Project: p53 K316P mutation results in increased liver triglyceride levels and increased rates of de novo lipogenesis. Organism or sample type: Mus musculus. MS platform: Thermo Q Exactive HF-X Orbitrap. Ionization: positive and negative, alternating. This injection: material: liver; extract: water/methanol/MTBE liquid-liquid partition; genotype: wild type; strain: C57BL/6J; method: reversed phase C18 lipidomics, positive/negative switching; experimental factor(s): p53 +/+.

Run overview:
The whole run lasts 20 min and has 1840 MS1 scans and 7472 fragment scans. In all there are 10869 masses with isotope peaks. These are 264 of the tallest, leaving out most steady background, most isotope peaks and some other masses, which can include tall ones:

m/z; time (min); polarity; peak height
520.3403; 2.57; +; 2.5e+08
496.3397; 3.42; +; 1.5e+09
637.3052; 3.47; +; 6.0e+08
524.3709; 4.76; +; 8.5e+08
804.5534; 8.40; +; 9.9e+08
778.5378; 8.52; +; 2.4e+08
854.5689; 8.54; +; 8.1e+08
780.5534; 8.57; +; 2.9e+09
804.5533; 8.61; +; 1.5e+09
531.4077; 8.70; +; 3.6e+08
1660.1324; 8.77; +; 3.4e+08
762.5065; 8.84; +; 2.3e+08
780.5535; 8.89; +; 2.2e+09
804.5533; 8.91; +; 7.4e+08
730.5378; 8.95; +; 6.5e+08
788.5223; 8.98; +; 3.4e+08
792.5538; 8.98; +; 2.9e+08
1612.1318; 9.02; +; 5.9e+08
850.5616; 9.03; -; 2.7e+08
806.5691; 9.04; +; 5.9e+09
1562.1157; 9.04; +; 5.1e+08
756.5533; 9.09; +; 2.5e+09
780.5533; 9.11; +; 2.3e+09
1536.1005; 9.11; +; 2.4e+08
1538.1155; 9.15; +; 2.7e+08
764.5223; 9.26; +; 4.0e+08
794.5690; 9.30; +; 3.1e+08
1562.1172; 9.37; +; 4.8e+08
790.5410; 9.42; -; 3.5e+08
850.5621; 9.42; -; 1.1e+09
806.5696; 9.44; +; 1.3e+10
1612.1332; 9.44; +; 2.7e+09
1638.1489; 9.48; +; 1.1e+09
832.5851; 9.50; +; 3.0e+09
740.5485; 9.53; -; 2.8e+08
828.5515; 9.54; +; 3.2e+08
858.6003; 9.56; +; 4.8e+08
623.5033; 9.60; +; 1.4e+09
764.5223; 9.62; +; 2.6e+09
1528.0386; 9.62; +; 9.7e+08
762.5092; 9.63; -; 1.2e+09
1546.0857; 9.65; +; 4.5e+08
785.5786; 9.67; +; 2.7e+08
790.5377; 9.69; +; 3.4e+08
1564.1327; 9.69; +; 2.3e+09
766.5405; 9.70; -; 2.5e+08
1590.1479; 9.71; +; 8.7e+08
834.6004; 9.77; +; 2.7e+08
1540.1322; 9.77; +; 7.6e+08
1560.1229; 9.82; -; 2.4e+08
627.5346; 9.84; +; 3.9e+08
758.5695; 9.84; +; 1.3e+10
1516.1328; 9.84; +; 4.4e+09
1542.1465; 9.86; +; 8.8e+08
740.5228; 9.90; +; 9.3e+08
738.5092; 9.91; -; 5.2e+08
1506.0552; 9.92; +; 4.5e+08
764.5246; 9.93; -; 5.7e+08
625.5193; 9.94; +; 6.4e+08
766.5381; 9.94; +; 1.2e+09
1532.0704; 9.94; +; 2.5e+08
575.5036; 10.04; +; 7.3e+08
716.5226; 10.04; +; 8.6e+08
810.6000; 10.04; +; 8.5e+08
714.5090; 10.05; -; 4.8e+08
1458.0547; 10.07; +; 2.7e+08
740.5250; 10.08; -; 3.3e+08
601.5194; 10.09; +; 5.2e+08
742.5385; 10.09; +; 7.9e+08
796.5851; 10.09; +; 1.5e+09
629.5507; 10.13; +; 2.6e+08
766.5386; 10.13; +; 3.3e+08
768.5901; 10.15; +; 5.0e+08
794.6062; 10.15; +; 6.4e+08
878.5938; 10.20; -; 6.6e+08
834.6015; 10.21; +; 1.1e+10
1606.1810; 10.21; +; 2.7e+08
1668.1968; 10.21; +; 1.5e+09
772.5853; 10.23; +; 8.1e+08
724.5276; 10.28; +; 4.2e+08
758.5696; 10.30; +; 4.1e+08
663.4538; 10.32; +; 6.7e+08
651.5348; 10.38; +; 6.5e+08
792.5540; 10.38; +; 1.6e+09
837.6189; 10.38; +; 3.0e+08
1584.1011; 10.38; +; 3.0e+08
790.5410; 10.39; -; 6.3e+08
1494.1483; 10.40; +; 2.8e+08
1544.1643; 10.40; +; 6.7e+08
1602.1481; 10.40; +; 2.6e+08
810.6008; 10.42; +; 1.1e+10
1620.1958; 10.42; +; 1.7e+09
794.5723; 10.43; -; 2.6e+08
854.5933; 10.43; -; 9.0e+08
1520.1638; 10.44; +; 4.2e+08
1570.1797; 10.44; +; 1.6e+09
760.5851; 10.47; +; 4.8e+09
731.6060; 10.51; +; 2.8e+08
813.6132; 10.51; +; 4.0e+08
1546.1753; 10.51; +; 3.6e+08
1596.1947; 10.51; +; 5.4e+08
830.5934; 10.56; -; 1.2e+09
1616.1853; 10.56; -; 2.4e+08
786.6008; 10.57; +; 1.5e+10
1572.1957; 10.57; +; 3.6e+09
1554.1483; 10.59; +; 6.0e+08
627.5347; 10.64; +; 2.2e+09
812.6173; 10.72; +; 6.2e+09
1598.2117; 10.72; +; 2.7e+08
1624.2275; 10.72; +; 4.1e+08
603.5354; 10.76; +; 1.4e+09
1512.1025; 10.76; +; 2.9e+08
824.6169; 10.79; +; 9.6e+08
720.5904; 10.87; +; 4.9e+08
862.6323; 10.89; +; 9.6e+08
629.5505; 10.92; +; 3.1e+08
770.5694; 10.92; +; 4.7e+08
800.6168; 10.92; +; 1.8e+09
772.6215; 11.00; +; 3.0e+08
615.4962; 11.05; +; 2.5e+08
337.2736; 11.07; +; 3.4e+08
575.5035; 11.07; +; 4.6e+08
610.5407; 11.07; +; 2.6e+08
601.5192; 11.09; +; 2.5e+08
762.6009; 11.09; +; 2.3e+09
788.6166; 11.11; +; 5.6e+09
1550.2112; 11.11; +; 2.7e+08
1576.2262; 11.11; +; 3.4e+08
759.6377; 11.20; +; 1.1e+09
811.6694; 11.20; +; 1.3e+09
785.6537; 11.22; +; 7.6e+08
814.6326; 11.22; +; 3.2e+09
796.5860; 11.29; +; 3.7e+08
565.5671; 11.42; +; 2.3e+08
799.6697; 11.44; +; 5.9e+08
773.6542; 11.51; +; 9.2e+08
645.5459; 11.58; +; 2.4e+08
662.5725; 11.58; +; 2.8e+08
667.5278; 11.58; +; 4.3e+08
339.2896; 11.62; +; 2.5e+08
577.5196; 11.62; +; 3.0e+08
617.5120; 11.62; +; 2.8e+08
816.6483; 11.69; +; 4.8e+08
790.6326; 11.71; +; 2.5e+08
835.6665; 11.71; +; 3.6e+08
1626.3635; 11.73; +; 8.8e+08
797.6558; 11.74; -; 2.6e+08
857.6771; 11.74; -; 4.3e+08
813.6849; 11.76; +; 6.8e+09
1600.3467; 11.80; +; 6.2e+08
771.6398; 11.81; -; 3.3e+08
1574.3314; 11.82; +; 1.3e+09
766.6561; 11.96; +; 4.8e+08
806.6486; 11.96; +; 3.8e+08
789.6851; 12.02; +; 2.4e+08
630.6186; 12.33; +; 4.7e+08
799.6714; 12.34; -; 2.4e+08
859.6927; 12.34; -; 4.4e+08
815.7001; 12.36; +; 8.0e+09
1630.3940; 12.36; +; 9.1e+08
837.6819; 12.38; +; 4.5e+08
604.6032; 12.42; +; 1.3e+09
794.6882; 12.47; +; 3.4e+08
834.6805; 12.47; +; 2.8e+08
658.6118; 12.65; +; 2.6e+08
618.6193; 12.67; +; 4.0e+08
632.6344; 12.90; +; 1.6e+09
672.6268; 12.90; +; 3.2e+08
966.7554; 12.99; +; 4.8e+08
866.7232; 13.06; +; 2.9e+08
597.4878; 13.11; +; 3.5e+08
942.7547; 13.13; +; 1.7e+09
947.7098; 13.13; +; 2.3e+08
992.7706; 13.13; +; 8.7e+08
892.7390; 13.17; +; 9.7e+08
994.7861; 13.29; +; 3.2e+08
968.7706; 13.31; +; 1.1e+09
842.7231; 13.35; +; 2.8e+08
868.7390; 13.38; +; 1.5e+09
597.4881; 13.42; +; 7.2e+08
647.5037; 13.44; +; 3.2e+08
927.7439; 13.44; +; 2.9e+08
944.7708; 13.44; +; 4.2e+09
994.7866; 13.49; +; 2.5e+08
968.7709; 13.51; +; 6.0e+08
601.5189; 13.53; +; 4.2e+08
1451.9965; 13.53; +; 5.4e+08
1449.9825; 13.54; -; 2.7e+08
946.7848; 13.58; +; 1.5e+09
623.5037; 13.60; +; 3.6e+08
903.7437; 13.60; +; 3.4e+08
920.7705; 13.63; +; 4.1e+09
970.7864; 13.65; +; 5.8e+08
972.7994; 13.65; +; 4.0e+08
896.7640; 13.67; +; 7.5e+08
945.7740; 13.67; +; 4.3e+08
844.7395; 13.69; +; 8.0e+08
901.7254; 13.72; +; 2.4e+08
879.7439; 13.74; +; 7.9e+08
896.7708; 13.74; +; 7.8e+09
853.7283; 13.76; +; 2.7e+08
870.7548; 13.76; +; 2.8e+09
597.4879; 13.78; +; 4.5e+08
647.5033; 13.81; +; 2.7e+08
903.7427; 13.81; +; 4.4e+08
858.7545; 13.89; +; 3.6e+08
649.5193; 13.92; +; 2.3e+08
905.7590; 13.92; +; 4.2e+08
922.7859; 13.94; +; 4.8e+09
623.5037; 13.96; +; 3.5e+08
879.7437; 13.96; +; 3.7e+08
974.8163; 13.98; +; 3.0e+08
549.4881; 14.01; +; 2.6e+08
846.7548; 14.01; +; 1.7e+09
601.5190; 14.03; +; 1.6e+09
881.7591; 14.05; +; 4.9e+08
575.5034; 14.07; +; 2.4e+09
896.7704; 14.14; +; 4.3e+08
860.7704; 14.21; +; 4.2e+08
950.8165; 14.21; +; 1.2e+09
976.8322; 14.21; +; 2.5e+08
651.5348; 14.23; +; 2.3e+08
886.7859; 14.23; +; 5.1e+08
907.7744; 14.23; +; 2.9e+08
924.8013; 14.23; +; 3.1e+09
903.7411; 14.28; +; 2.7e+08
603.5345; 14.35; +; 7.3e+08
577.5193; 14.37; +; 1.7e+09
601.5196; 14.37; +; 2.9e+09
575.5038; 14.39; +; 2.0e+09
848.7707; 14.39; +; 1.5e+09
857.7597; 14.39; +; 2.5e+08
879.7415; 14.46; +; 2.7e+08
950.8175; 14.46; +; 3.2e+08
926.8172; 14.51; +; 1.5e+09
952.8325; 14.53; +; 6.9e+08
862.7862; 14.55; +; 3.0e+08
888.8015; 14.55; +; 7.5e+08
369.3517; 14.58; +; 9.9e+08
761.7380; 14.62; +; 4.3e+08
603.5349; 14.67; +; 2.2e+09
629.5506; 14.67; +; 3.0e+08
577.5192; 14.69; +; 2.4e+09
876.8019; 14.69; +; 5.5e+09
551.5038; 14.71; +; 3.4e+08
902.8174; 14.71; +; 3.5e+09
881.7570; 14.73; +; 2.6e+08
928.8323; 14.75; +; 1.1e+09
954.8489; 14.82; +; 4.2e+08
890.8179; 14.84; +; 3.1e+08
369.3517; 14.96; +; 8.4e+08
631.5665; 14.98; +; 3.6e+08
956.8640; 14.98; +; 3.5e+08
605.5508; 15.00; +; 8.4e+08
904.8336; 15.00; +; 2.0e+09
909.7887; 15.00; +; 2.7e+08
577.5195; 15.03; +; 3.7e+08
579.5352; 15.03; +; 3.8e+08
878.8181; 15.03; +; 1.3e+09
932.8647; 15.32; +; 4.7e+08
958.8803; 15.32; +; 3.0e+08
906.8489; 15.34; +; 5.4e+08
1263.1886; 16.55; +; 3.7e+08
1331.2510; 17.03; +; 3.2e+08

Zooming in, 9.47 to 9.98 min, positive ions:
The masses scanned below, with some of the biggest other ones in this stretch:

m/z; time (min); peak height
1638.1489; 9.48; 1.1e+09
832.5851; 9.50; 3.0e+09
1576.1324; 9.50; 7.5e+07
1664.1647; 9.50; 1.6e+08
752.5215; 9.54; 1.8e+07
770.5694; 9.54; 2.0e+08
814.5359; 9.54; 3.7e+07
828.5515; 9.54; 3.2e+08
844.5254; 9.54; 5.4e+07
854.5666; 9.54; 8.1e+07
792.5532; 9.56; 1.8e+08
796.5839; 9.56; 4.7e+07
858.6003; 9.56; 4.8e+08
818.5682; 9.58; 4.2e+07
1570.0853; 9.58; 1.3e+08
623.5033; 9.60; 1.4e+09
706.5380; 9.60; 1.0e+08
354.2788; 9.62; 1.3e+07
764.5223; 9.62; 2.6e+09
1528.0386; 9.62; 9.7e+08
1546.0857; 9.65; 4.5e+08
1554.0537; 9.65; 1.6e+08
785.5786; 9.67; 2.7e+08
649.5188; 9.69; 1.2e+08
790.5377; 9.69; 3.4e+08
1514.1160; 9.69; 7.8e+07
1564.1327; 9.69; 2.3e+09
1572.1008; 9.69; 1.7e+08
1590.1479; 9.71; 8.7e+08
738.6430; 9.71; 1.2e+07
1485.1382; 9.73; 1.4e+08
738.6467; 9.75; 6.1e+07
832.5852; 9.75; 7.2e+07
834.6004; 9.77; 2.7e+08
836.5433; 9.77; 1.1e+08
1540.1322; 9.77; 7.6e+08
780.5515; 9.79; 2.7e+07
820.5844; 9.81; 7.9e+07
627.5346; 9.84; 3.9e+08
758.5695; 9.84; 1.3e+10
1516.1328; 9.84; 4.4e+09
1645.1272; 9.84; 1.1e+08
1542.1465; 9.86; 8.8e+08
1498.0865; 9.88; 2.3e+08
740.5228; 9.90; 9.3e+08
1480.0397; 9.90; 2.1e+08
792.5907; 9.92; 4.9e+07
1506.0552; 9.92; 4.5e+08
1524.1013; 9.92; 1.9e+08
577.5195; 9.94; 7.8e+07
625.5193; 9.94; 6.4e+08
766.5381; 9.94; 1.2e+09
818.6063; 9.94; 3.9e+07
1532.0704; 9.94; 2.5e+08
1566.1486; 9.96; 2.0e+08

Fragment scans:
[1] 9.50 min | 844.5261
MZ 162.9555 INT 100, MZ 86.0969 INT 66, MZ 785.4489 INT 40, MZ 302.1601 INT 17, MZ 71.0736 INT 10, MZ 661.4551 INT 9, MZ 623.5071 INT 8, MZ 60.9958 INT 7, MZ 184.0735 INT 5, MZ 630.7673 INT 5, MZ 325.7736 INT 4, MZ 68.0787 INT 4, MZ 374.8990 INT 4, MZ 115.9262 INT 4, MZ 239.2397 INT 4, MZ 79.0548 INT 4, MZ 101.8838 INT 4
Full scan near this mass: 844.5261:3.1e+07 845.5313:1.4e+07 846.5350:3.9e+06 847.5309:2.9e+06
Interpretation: Lipid PC 38:6 (C46H80NO8P, [M+K]+); chains and positions are not fixed. This ion alone may not settle the call.
Peak formulas, by exact mass:
- 86.0969 = C5H12N+
- 162.9555 = C2H5KO4P+
- 623.5071 = C41H67O4+

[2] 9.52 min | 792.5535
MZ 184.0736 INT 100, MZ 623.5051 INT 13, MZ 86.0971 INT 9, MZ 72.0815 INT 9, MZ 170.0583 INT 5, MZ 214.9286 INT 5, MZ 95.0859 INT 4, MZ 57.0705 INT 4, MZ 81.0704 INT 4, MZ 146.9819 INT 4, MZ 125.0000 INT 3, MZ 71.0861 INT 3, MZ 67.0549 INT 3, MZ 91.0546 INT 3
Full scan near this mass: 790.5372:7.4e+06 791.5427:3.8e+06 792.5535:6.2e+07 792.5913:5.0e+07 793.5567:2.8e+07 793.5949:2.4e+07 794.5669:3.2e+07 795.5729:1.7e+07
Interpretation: Composition C43H80NNaO8P+; not identified further. This ion alone may not settle the call.
Peak formulas, by exact mass:
- 72.0815 = C4H10N+
- 86.0971 = C5H12N+
- 95.0859 = C7H11+

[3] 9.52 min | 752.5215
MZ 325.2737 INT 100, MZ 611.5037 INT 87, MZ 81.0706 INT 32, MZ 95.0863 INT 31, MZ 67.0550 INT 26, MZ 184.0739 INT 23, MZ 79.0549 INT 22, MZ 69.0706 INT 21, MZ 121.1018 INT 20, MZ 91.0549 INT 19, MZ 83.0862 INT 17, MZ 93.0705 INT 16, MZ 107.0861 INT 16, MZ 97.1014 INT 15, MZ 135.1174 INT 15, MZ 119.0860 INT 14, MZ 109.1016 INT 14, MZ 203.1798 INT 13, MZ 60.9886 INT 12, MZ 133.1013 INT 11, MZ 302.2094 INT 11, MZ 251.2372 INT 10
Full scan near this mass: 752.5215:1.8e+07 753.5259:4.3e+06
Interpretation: Composition C42H75NO8P+; not identified further.
Peak formulas, by exact mass:
- 67.0550 = C5H7+
- 69.0706 = C5H9+
- 79.0549 = C6H7+
- 81.0706 = C6H9+
- 83.0862 = C6H11+
- 91.0549 = C7H7+
- 93.0705 = C7H9+
- 95.0863 = C7H11+
- 97.1014 = C7H13+
- 107.0861 = C8H11+
- 109.1016 = C8H13+
- 119.0860 = C9H11+
- 121.1018 = C9H13+
- 133.1013 = C10H13+
- 135.1174 = C10H15+
- 184.0739 = C5H15NO4P+
- 203.1798 = C15H23+
- 251.2372 = C17H31O+
- 325.2737 = C20H37O3+

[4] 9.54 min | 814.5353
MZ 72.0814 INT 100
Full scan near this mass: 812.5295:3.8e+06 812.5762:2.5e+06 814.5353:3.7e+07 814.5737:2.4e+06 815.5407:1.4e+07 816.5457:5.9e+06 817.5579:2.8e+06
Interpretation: Appears at about the same time as scan 2, and together they fit one molecule, C43H80NO8P, as [M+Na]+ there and [M+2Na-H]+ here. Going by this scan only: Best ion formula, uncertain: C45H78NNaO8P+.
Peak formulas, by exact mass:
- 72.0814 = C4H10N+

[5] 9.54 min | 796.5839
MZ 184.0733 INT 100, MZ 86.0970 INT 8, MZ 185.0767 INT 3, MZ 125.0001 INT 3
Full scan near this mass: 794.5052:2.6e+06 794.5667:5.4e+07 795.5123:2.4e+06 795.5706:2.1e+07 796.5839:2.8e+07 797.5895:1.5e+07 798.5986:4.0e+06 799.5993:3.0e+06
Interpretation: Composition C45H83NO8P+; not identified further.
Peak formulas, by exact mass:
- 86.0970 = C5H12N+
- 184.0733 = C5H15NO4P+

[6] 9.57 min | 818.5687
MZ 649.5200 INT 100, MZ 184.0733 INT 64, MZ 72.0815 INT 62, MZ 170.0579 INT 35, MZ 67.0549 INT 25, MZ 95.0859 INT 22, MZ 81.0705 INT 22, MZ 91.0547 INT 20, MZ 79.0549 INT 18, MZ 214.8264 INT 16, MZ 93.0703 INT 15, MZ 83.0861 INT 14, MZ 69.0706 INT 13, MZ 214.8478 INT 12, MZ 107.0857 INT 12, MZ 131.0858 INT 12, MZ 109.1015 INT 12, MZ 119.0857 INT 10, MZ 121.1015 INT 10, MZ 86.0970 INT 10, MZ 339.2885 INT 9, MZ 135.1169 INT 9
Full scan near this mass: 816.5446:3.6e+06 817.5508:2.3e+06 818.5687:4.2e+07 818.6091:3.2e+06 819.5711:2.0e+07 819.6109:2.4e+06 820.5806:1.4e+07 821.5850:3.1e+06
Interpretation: Best ion formula, uncertain: C45H82NNaO8P+.
Peak formulas, by exact mass:
- 67.0549 = C5H7+
- 69.0706 = C5H9+
- 72.0815 = C4H10N+
- 79.0549 = C6H7+
- 81.0705 = C6H9+
- 83.0861 = C6H11+
- 86.0970 = C5H12N+
- 91.0547 = C7H7+
- 93.0703 = C7H9+
- 95.0859 = C7H11+
- 107.0857 = C8H11+
- 109.1015 = C8H13+
- 119.0857 = C9H11+
- 121.1015 = C9H13+
- 131.0858 = C10H11+
- 135.1169 = C10H15+
- 339.2885 = C19H40NaO3+

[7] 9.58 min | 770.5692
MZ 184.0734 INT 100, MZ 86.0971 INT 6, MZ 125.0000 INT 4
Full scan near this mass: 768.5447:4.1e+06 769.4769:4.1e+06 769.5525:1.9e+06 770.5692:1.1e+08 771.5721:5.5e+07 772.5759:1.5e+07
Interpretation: Elutes with scan 2, and the two masses fit one molecule, C43H80NO8P, as [M+Na]+ there and [M+H]+ here. That would make the ion C43H81NO8P+.
Peak formulas, by exact mass:
- 86.0971 = C5H12N+
- 184.0734 = C5H15NO4P+

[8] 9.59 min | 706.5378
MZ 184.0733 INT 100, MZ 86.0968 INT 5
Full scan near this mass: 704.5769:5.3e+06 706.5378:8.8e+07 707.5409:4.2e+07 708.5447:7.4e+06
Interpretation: Lipid PC 30:0 (C38H76NO8P, [M+H]+); chains and positions are not fixed.
Peak formulas, by exact mass:
- 86.0968 = C5H12N+
- 184.0733 = C5H15NO4P+

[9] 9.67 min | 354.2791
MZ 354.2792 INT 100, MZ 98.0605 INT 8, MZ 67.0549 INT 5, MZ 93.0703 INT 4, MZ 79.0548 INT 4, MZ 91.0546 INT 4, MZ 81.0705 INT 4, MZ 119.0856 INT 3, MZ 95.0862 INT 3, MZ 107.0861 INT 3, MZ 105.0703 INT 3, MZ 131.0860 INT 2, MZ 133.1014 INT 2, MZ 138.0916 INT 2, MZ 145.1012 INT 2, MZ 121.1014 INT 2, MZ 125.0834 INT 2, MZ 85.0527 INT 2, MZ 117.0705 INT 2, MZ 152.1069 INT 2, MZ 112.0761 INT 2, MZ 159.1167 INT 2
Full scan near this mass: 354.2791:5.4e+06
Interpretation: Best ion formula, uncertain: C24H36NO+.
Peak formulas, by exact mass:
- 67.0549 = C5H7+
- 79.0548 = C6H7+
- 81.0705 = C6H9+
- 91.0546 = C7H7+
- 93.0703 = C7H9+
- 95.0862 = C7H11+
- 98.0605 = C5H8NO+
- 105.0703 = C8H9+
- 107.0861 = C8H11+
- 112.0761 = C6H10NO+
- 117.0705 = C9H9+
- 119.0856 = C9H11+
- 121.1014 = C9H13+
- 131.0860 = C10H11+
- 133.1014 = C10H13+
- 138.0916 = C8H12NO+
- 145.1012 = C11H13+
- 152.1069 = C9H14NO+
- 159.1167 = C12H15+
- 354.2792 = C24H36NO+ (precursor)

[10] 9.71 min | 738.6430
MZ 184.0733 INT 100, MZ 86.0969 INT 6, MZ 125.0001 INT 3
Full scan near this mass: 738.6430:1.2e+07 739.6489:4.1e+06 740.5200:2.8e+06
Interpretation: Tentative formulas, best first: C45H88NO4S+, score 0.53. By mass alone: 86.0969 C5H12N+.

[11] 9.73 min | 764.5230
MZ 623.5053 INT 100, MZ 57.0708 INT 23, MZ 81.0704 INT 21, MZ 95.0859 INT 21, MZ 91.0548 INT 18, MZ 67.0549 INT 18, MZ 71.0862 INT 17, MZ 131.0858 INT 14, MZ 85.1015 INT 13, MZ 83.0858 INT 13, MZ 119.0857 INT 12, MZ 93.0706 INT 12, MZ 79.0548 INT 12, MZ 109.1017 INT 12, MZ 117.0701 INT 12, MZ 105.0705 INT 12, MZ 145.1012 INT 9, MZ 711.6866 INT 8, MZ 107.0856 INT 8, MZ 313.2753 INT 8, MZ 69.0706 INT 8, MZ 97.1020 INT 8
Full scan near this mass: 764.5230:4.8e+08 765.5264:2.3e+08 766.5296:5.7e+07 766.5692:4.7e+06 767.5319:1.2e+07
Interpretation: Level 3: PE 38:6 | C43H74NO8P | [M+H]+. Only the total of carbons and double bonds is known.
Peak formulas, by exact mass:
- 57.0708 = C4H9+
- 67.0549 = C5H7+
- 69.0706 = C5H9+
- 71.0862 = C5H11+
- 79.0548 = C6H7+
- 81.0704 = C6H9+
- 83.0858 = C6H11+
- 85.1015 = C6H13+
- 91.0548 = C7H7+
- 93.0706 = C7H9+
- 95.0859 = C7H11+
- 97.1020 = C7H13+
- 105.0705 = C8H9+
- 107.0856 = C8H11+
- 109.1017 = C8H13+
- 117.0701 = C9H9+
- 119.0857 = C9H11+
- 131.0858 = C10H11+
- 145.1012 = C11H13+
- 313.2753 = C19H37O3+
- 623.5053 = C41H67O4+

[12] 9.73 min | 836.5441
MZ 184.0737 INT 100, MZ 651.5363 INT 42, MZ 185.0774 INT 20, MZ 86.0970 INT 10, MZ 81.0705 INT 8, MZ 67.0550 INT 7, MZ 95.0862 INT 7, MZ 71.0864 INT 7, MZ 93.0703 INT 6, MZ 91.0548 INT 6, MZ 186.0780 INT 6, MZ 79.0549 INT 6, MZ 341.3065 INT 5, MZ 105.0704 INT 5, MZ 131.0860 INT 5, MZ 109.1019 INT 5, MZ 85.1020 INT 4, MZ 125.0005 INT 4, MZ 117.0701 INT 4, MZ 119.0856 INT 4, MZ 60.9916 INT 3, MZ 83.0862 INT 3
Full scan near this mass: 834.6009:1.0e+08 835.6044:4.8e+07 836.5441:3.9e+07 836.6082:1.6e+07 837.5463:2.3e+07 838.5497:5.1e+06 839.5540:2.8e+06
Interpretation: Lipid: PS 40:6 (C46H78NO10P, [M+H]+).
Peak formulas, by exact mass:
- 67.0550 = C5H7+
- 71.0864 = C5H11+
- 79.0549 = C6H7+
- 81.0705 = C6H9+
- 85.1020 = C6H13+
- 91.0548 = C7H7+
- 93.0703 = C7H9+
- 95.0862 = C7H11+
- 105.0704 = C8H9+
- 109.1019 = C8H13+
- 131.0860 = C10H11+
- 341.3065 = C21H41O3+

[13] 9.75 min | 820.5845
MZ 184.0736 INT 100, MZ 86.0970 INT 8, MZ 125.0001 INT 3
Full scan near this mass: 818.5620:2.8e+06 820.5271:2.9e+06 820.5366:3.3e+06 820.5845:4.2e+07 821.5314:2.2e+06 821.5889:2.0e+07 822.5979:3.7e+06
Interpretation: Composition C47H83NO8P+; not identified further.
Peak formulas, by exact mass:
- 86.0970 = C5H12N+
- 184.0736 = C5H15NO4P+

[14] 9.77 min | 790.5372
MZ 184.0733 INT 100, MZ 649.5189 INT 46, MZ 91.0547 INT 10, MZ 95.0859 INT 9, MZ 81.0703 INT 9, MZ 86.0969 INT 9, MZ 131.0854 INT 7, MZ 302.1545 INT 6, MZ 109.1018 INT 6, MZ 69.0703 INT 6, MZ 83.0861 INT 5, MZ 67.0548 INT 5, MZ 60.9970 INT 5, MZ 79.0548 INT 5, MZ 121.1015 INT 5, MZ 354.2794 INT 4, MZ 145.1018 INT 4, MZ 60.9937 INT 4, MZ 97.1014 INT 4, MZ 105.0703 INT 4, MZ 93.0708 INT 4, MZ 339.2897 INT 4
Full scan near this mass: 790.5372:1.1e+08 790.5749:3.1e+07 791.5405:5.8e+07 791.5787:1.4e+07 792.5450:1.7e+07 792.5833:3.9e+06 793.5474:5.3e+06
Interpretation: Composition C45H77NO8P+; not identified further. Class: Glycerophospholipids.
Peak formulas, by exact mass:
- 67.0548 = C5H7+
- 69.0703 = C5H9+
- 79.0548 = C6H7+
- 81.0703 = C6H9+
- 83.0861 = C6H11+
- 86.0969 = C5H12N+
- 91.0547 = C7H7+
- 95.0859 = C7H11+
- 97.1014 = C7H13+
- 105.0703 = C8H9+
- 109.1018 = C8H13+
- 121.1015 = C9H13+
- 131.0854 = C10H11+
- 145.1018 = C11H13+
- 184.0733 = C5H15NO4P+
- 302.1545 = C21H20NO+

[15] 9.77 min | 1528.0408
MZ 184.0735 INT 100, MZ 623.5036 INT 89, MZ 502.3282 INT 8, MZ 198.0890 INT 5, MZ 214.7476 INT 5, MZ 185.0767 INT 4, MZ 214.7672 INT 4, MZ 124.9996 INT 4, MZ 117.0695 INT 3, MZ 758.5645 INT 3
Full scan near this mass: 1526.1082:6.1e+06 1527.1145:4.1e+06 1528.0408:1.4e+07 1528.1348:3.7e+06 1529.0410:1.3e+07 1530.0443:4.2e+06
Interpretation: Appears at about the same time as scan 11, and the two masses fit one molecule, C43H74NO8P, as [M+H]+ there and [2M+H]+ here. Likely the lipid PE 38:6 (C43H74NO8P, [2M+H]+). This ion alone may not settle the call.
Peak formulas, by exact mass:
- 184.0735 = C5H15NO4P+
- 198.0890 = C6H17NO4P+

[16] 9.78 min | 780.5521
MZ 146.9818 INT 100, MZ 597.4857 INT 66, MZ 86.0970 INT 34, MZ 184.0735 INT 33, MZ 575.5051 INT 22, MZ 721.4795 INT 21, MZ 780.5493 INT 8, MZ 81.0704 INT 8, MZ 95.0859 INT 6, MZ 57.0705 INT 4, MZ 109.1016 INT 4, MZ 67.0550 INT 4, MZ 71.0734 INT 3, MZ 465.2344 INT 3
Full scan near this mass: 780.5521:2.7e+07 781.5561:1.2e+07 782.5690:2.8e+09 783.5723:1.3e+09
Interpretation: Ion C42H80NNaO8P+, likely [M+Na]+ of C42H80NO8P; structure open. Class: Glycerophospholipids.
Peak formulas, by exact mass:
- 57.0705 = C4H9+
- 81.0704 = C6H9+
- 86.0970 = C5H12N+
- 95.0859 = C7H11+
- 109.1016 = C8H13+
- 146.9818 = C2H5NaO4P+
- 721.4795 = C39H71NaO8P+ (loss of C3H9N)
- 780.5493 = C42H80NNaO8P+ (precursor)

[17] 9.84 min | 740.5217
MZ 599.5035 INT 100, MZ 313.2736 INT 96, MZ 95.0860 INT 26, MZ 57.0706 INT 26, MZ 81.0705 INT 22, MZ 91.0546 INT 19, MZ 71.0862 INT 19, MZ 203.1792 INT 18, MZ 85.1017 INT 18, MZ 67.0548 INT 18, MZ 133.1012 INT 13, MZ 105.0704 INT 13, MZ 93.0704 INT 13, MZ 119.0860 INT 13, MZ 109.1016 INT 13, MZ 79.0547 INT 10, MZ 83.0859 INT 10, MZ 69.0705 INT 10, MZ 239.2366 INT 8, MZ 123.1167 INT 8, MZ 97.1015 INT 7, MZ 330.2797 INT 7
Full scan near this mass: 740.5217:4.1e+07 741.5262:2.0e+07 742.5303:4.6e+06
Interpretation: Composition C41H75NO8P+; not identified further.
Peak formulas, by exact mass:
- 57.0706 = C4H9+
- 67.0548 = C5H7+
- 69.0705 = C5H9+
- 71.0862 = C5H11+
- 79.0547 = C6H7+
- 81.0705 = C6H9+
- 83.0859 = C6H11+
- 85.1017 = C6H13+
- 91.0546 = C7H7+
- 93.0704 = C7H9+
- 95.0860 = C7H11+
- 97.1015 = C7H13+
- 105.0704 = C8H9+
- 109.1016 = C8H13+
- 119.0860 = C9H11+
- 123.1167 = C9H15+
- 133.1012 = C10H13+
- 203.1792 = C15H23+
- 330.2797 = C22H36NO+
- 599.5035 = C39H67O4+

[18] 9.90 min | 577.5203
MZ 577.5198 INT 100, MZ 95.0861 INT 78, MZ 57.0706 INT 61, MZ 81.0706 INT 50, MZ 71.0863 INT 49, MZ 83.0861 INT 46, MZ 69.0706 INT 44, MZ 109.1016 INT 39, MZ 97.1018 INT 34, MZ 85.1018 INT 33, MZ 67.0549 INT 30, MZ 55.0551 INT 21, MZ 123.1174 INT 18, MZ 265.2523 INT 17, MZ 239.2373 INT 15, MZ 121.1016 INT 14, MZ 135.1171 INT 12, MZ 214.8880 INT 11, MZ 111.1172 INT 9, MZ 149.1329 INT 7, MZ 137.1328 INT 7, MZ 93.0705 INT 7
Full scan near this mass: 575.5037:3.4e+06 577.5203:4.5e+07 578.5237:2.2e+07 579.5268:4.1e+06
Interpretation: Composition C37H69O4+; not identified further.
Peak formulas, by exact mass:
- 55.0551 = C4H7+
- 57.0706 = C4H9+
- 67.0549 = C5H7+
- 69.0706 = C5H9+
- 71.0863 = C5H11+
- 81.0706 = C6H9+
- 83.0861 = C6H11+
- 85.1018 = C6H13+
- 93.0705 = C7H9+
- 95.0861 = C7H11+
- 97.1018 = C7H13+
- 109.1016 = C8H13+
- 111.1172 = C8H15+
- 121.1016 = C9H13+
- 123.1174 = C9H15+
- 135.1171 = C10H15+
- 137.1328 = C10H17+
- 149.1329 = C11H17+
- 239.2373 = C16H31O+
- 577.5198 = C37H69O4+ (precursor)

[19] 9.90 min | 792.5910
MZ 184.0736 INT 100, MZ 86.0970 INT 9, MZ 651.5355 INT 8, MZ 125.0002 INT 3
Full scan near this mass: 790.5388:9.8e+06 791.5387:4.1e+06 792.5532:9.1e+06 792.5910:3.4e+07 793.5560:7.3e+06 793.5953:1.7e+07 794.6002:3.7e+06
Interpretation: Level 3: PC O-38:6 | C46H82NO7P | [M+H]+.
Peak formulas, by exact mass:
- 86.0970 = C5H12N+
- 184.0736 = C5H15NO4P+

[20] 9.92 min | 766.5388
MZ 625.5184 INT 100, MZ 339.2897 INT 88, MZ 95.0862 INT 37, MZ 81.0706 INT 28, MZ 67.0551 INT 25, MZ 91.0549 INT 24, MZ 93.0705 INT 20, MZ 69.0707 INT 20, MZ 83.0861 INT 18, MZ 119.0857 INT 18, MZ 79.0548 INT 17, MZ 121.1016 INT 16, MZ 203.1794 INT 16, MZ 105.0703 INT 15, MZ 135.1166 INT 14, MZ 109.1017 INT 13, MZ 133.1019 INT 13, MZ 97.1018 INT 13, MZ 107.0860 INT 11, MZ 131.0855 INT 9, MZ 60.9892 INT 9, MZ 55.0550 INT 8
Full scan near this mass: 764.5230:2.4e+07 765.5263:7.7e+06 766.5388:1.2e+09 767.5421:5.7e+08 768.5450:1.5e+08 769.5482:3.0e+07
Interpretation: [M+H]+ of PE 38:5, C43H76NO8P (rule-based lipid annotation). Only the total of carbons and double bonds is known.
Peak formulas, by exact mass:
- 55.0550 = C4H7+
- 67.0551 = C5H7+
- 69.0707 = C5H9+
- 79.0548 = C6H7+
- 81.0706 = C6H9+
- 83.0861 = C6H11+
- 91.0549 = C7H7+
- 93.0705 = C7H9+
- 95.0862 = C7H11+
- 97.1018 = C7H13+
- 105.0703 = C8H9+
- 107.0860 = C8H11+
- 109.1017 = C8H13+
- 119.0857 = C9H11+
- 121.1016 = C9H13+
- 131.0855 = C10H11+
- 133.1019 = C10H13+
- 135.1166 = C10H15+
- 203.1794 = C15H23+
- 339.2897 = C21H39O3+

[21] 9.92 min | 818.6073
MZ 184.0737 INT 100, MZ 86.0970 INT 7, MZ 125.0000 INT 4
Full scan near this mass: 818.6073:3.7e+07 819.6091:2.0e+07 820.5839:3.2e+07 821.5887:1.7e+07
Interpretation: Ion C48H85NO7P+, likely [M+H]+ of C48H84NO7P; structure open. Class: Glycerophospholipids.
Peak formulas, by exact mass:
- 86.0970 = C5H12N+
- 184.0737 = C5H15NO4P+

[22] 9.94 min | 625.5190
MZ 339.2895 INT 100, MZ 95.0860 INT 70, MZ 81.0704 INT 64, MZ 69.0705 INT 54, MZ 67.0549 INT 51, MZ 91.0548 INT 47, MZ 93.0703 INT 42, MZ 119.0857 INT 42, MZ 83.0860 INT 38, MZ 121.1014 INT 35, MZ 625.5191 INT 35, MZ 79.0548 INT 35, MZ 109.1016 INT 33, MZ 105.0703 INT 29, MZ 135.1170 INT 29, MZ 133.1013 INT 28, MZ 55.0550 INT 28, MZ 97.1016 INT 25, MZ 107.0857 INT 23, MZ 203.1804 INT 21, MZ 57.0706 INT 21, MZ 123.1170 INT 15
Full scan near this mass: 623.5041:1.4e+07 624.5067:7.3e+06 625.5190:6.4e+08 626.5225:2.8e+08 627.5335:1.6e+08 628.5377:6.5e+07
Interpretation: Composition C41H69O4+; not identified further.
Peak formulas, by exact mass:
- 55.0550 = C4H7+
- 57.0706 = C4H9+
- 67.0549 = C5H7+
- 69.0705 = C5H9+
- 79.0548 = C6H7+
- 81.0704 = C6H9+
- 83.0860 = C6H11+
- 91.0548 = C7H7+
- 93.0703 = C7H9+
- 95.0860 = C7H11+
- 97.1016 = C7H13+
- 105.0703 = C8H9+
- 107.0857 = C8H11+
- 109.1016 = C8H13+
- 119.0857 = C9H11+
- 121.1014 = C9H13+
- 123.1170 = C9H15+
- 133.1013 = C10H13+
- 135.1170 = C10H15+
- 203.1804 = C15H23+
- 339.2895 = C21H39O3+
- 625.5191 = C41H69O4+ (precursor)

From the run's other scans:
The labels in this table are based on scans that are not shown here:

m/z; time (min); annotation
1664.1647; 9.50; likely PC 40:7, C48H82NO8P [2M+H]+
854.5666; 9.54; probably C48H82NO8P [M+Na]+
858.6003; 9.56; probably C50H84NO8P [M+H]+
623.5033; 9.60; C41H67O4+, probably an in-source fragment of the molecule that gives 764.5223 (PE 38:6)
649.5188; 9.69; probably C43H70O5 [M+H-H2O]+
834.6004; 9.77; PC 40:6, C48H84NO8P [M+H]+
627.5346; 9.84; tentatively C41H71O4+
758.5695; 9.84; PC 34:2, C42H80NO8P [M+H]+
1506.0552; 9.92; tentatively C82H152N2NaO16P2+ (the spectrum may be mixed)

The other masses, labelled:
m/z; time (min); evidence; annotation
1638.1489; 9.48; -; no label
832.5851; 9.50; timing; probably [M+H]+ of the molecule that gives 1664.1647 (likely PC 40:7)
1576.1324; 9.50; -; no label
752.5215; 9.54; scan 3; C42H75NO8P+
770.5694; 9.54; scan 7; C43H81NO8P+, which with 792.5532 fits [M+H]+ of C43H80NO8P
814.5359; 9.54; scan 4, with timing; tentatively C45H78NNaO8P+, though it may just be [M+2Na-H]+ of the molecule that gives 770.5694 (C43H80NO8P)
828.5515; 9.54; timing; probably [M+Na]+ of the molecule that gives 844.5254 (likely PC 38:6)
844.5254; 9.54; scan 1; likely PC 38:6, C46H80NO8P [M+K]+
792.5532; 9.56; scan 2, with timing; probably [M+Na]+ of the molecule that gives 770.5694 (C43H80NO8P)
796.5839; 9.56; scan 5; C45H83NO8P+
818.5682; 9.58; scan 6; tentatively C45H82NNaO8P+
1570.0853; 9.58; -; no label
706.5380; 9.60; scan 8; PC 30:0, C38H76NO8P [M+H]+
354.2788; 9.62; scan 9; tentatively C24H36NO+
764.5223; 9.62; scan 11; PE 38:6, C43H74NO8P [M+H]+
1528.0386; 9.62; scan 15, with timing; probably [2M+H]+ of the molecule that gives 764.5223 (PE 38:6)
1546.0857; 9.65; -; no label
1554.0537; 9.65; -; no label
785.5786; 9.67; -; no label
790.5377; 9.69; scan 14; C45H77NO8P+
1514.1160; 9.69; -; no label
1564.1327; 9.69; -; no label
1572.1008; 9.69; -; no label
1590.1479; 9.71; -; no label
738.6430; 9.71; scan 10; no label
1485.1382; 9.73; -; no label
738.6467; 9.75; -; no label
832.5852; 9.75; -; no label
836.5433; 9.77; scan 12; PS 40:6, C46H78NO10P [M+H]+
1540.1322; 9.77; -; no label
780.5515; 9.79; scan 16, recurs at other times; probably C42H80NO8P [M+Na]+ (perhaps background, or a peak's tail)
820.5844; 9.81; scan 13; C47H83NO8P+
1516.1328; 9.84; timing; probably [2M+H]+ of the molecule that gives 758.5695 (PC 34:2)
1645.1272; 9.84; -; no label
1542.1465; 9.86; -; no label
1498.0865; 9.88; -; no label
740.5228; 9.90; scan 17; C41H75NO8P+
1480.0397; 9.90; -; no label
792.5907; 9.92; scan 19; PC O-38:6, C46H82NO7P [M+H]+
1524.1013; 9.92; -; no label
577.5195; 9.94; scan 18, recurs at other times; C37H69O4+ (perhaps background, or a peak's tail)
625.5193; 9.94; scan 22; C41H69O4+
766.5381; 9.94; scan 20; PE 38:5, C43H76NO8P [M+H]+
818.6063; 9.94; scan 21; probably C48H84NO7P [M+H]+
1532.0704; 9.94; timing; probably [2M+H]+ of the molecule that gives 766.5381 (PE 38:5)
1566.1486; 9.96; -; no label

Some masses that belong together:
- At 9.50 min, 2 masses probably come from one molecule, likely PC 40:7 (C48H82NO8P): 1664.1647 [2M+H]+ and 832.5851 [M+H]+.
- At 9.54 min, 2 masses probably come from one molecule, likely PC 38:6 (C46H80NO8P): 844.5254 [M+K]+ and 828.5515 [M+Na]+.
- At 9.54 min, 2 masses probably come from one molecule, C43H80NO8P: 770.5694 [M+H]+ and 792.5532 [M+Na]+.
- At 9.62 min, 3 masses probably come from one molecule, PE 38:6 (C43H74NO8P): 764.5223 [M+H]+, 1528.0386 [2M+H]+ and 623.5033 fragment.
- At 9.84 min, 2 masses probably come from one molecule, PC 34:2 (C42H80NO8P): 758.5695 [M+H]+ and 1516.1328 [2M+H]+.
- At 9.94 min, 2 masses probably come from one molecule, PE 38:5 (C43H76NO8P): 766.5381 [M+H]+ and 1532.0704 [2M+H]+.